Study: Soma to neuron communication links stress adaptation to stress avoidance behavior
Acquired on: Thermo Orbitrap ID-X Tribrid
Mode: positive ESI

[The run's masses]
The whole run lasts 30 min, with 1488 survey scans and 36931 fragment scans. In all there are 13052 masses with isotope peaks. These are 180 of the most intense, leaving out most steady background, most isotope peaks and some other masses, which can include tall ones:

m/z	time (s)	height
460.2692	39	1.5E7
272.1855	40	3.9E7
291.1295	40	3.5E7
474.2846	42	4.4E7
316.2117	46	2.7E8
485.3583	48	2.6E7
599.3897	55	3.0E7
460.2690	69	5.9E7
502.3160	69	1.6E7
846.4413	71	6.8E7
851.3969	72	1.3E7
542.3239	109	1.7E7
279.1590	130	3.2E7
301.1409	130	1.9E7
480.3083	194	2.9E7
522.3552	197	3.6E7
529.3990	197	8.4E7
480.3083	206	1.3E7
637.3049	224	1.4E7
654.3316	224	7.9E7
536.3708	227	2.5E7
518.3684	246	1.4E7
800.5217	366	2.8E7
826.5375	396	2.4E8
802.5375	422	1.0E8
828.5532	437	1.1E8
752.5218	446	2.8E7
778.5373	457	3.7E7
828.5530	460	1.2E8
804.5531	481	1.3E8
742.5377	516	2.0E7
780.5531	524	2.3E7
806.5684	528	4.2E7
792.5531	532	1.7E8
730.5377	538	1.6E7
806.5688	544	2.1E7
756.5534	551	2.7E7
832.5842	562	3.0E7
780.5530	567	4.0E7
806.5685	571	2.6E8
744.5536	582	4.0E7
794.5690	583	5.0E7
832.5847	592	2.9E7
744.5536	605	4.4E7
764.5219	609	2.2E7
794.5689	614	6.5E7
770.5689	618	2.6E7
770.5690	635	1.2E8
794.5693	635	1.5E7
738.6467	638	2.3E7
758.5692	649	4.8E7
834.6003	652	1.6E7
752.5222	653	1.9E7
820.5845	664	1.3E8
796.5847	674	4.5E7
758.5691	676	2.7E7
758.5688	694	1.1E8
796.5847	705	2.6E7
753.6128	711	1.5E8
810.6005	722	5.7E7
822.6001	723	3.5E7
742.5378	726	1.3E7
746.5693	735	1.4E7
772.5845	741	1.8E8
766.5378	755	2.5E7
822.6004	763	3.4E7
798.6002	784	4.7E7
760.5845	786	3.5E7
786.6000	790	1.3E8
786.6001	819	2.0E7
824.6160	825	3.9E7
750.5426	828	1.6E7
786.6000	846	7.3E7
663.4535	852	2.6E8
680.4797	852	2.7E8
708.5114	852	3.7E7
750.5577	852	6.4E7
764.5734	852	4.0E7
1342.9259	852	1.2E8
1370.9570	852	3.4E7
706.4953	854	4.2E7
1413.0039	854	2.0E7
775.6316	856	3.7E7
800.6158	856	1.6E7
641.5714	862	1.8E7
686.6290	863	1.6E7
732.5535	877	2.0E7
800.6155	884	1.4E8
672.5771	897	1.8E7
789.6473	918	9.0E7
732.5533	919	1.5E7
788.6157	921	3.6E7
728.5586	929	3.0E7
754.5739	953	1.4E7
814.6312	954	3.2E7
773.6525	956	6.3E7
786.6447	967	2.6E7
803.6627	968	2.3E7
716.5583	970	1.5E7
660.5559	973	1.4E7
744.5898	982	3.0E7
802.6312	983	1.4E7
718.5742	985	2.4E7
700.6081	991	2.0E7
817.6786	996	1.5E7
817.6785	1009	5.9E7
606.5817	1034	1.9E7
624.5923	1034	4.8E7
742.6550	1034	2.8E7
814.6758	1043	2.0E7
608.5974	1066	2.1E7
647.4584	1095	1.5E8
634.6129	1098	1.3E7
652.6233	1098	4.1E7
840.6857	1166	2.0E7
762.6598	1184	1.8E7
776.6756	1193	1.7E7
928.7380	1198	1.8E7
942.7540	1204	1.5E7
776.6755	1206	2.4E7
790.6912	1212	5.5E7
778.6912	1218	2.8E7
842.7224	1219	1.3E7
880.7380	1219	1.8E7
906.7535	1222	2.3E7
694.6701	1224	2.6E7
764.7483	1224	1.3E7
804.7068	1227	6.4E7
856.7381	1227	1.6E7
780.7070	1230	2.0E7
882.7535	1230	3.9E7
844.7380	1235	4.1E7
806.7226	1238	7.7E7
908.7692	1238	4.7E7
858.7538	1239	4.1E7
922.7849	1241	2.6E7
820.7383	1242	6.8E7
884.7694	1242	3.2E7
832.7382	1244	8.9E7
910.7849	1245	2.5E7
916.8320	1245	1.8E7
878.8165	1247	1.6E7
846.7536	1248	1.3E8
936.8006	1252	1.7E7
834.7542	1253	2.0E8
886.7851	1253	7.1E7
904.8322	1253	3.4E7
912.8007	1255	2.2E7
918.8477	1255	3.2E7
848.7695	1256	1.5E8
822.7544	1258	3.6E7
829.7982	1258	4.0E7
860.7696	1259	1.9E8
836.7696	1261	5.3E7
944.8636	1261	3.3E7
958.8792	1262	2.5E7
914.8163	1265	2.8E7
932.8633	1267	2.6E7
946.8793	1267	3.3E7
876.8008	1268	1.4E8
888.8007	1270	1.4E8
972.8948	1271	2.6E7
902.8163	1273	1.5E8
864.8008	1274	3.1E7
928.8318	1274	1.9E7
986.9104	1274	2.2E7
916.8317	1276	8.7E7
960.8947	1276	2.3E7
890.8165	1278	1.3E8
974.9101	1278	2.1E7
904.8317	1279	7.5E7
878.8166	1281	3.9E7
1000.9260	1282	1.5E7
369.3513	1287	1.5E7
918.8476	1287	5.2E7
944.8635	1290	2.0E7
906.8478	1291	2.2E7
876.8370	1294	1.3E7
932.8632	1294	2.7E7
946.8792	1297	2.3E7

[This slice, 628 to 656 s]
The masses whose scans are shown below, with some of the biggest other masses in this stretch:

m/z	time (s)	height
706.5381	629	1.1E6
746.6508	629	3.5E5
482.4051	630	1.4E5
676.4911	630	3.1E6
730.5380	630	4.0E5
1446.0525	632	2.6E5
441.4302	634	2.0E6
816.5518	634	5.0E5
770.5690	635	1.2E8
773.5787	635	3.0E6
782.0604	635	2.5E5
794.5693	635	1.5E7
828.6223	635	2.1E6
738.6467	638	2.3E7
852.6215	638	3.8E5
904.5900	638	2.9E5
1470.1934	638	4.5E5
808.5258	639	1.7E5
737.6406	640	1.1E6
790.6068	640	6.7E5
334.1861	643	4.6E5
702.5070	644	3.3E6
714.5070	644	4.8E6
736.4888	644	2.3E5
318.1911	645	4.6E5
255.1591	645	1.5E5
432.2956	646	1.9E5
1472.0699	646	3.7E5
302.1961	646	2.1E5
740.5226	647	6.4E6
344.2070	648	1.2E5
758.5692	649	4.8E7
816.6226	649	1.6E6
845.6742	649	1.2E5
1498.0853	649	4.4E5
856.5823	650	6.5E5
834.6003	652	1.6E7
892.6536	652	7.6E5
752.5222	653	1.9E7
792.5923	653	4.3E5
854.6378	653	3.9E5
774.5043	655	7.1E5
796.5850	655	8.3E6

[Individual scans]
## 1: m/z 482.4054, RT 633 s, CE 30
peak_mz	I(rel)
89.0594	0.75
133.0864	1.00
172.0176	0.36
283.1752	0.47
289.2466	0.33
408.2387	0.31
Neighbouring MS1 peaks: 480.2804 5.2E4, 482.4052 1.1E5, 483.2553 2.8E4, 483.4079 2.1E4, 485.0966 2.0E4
C25H56NO7+; most likely C25H52O7 as [M+NH4]+. No structure assigned. Class: Organooxygen compounds.
Peak assignments: 283.1752: C12H27O7+

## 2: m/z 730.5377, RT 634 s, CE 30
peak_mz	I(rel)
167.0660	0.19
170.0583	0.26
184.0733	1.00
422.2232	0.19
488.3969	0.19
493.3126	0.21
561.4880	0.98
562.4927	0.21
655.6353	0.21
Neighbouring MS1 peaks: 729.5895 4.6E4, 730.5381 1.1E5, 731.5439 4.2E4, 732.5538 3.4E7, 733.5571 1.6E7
Lipid: PC 32:2 (C40H76NO8P, [M+H]+). Sum composition; the individual chains are not resolved.
Peak assignments: 184.0733: C5H15NO4P+; 561.4880: C36H65O4+

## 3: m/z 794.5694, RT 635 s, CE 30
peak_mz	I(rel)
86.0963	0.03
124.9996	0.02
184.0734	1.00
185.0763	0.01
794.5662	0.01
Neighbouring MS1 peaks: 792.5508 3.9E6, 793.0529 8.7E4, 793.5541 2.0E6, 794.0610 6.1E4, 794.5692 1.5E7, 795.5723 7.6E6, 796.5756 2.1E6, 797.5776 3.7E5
C45H81NO8P+; most likely C45H80NO8P as [M+H]+. No structure assigned. Class: Glycerophospholipids.
Peak assignments: 184.0734: C5H15NO4P+; 794.5662: precursor

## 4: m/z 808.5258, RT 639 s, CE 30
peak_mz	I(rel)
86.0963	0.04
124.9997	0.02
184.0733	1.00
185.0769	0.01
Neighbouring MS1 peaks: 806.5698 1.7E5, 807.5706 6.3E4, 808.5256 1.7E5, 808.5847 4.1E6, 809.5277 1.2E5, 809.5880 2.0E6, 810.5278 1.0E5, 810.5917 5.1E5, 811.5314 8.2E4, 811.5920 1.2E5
The ion is C43H80KNO8P+. Class: Glycerophospholipids. Another ion of the same compound would help confirm this.

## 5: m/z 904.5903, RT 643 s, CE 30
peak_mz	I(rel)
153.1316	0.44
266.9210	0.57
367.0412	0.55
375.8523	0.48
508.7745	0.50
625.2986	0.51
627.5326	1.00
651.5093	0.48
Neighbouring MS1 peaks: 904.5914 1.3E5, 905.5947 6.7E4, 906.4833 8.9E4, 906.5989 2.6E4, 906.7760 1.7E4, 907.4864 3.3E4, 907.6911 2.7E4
phosphatidylinositol; PI 38:4; C47H83O13P; [M+NH4]+. Sum composition; the individual chains are not resolved.
Peak assignments: 367.0412: C12H16O11P+; 625.2986: C28H50O13P+; 627.5326: C41H71O4+; 651.5093: C39H72O5P+

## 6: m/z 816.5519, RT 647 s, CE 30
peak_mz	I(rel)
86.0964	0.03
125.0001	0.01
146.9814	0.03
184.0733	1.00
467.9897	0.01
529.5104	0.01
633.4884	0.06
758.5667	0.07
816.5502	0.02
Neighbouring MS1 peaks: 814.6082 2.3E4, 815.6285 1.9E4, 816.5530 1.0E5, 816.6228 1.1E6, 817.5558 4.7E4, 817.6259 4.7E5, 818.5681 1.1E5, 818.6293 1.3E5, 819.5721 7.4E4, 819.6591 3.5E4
The ion is C45H80NNaO8P+. Class: Glycerophospholipids. Another ion of the same compound would help confirm this.

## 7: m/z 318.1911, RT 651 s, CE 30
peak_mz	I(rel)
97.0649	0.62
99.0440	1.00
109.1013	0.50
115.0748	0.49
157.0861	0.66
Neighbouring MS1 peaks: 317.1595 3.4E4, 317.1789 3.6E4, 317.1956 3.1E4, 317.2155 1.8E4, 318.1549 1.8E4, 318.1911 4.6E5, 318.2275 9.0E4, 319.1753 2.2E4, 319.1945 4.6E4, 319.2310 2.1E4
Tentative composition C15H28NO6+.
Peak assignments: 97.0649: C6H9O+; 99.0440: C5H7O2+; 109.1013: C8H13+; 115.0748: C6H11O2+; 157.0861: C8H13O3+

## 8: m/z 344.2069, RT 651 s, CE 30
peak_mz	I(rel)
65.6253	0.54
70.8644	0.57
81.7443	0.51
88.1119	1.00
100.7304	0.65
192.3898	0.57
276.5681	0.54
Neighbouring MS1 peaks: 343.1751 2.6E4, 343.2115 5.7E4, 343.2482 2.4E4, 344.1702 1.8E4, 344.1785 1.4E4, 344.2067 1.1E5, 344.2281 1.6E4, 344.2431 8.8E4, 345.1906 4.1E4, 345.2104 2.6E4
Tentative composition C17H30NO6+. Another ion of the same compound would help confirm this. Much of the strong signal is not assigned to this ion. The spectrum may be mixed.

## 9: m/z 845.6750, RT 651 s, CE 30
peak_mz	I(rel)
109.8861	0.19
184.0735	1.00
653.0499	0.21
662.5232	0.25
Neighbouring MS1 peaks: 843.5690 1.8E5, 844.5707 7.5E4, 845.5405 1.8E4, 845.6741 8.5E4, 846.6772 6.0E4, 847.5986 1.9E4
Tentative composition C47H94N2O8P+.
Peak assignments: 184.0735: C5H15NO4P+

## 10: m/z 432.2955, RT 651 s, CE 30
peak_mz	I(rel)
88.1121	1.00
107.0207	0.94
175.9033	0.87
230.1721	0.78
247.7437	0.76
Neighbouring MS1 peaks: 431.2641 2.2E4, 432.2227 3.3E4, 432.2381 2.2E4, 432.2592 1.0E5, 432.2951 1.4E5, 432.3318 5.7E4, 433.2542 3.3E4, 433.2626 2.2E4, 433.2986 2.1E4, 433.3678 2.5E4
Tentative composition C22H42NO7+. This scan alone may not settle the call. Much of the strong signal is not assigned to this ion. The spectrum may be mixed.

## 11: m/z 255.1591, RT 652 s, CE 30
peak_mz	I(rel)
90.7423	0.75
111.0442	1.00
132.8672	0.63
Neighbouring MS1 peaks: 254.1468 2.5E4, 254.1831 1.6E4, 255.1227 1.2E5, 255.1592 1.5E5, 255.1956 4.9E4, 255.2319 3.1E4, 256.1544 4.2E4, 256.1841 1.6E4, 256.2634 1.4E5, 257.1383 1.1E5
Tentative composition C14H23O4+. This scan alone may not settle the call. Much of the strong signal is not assigned to this ion. The spectrum may be mixed.

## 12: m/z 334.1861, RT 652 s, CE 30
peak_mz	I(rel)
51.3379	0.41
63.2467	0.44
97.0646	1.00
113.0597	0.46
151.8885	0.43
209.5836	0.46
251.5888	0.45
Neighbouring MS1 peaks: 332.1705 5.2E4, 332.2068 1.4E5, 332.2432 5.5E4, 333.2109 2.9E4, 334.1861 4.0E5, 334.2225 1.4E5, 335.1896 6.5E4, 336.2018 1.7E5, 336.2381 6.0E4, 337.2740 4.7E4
The ion is C15H28NO7+. This scan alone may not settle the call. Much of the strong signal is not assigned to this ion.

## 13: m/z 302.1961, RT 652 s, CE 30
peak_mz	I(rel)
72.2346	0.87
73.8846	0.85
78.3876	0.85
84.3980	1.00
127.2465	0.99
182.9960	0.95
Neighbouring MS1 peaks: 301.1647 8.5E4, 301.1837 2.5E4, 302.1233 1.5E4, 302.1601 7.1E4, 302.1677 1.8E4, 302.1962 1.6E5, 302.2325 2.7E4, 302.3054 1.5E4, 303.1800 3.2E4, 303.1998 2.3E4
Tentative composition C15H28NO5+. This scan alone may not settle the call. Much of the strong signal is not assigned to this ion.

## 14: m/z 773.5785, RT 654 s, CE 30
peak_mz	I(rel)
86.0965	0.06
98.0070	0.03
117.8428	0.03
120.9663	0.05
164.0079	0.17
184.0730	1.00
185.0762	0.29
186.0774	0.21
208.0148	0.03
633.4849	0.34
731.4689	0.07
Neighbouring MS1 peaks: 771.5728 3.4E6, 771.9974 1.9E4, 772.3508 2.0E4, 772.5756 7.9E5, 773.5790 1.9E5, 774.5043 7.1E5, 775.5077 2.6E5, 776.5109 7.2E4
Tentative composition C42H82N2O8P+. Another ion of the same compound would help confirm this.
Peak assignments: 86.0965: C5H12N+; 184.0730: C5H15NO4P+; 633.4849: C35H70O7P+

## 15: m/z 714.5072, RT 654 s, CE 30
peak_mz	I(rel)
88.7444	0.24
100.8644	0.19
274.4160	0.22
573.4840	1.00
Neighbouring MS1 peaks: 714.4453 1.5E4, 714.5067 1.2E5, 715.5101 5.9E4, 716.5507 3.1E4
Tentative composition C39H73NO8P+. This scan alone may not settle the call.

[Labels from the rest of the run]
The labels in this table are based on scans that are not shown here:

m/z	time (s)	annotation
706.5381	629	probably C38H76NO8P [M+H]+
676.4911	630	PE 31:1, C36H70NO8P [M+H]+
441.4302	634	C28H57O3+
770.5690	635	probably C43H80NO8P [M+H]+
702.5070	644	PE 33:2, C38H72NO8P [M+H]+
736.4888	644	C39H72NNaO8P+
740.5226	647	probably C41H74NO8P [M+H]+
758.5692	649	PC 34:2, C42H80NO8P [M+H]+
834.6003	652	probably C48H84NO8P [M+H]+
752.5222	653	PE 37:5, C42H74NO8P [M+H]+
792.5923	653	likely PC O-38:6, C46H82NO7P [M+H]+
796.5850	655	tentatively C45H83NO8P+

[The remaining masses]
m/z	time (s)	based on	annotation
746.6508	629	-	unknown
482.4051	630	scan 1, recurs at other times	probably C25H52O7 [M+NH4]+ (perhaps background, or a peak's tail)
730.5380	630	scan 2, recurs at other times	PC 32:2, C40H76NO8P [M+H]+ (perhaps background, or a peak's tail)
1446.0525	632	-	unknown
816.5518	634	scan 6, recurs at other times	probably C45H80NNaO8P+ (perhaps background, or a peak's tail)
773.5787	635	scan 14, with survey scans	probably an isotope peak of 770.5690, and not the ion that its scan alone suggests
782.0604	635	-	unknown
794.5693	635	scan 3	probably C45H80NO8P [M+H]+
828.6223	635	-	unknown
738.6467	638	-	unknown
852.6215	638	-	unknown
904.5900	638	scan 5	PI 38:4, C47H83O13P [M+NH4]+
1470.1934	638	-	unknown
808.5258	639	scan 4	probably C43H80KNO8P+
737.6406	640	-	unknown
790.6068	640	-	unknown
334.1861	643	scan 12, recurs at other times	probably C15H28NO7+ (the spectrum may be mixed) (perhaps background, or a peak's tail)
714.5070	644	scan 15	tentatively C39H73NO8P+
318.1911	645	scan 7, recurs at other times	tentatively C15H28NO6+ (perhaps background, or a peak's tail)
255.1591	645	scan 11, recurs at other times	tentatively C14H23O4+ (the spectrum may be mixed) (perhaps background, or a peak's tail)
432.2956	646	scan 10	tentatively C22H42NO7+ (the spectrum may be mixed)
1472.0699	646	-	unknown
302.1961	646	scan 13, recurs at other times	tentatively C15H28NO5+ (the spectrum may be mixed) (perhaps background, or a peak's tail)
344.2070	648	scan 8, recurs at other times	tentatively C17H30NO6+ (the spectrum may be mixed) (perhaps background, or a peak's tail)
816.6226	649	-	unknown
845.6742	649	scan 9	tentatively C47H94N2O8P+
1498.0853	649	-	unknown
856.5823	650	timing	probably [M+Na]+ of the molecule that gives 834.6003 (C48H84NO8P)
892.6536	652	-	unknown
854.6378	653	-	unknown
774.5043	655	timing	probably [M+Na]+ of the molecule that gives 752.5222 (PE 37:5)

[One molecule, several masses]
- At 652 s, 2 masses probably come from one molecule, C48H84NO8P: 834.6003 [M+H]+ and 856.5823 [M+Na]+.
- At 653 s, 2 masses probably come from one molecule, PE 37:5 (C42H74NO8P): 752.5222 [M+H]+ and 774.5043 [M+Na]+.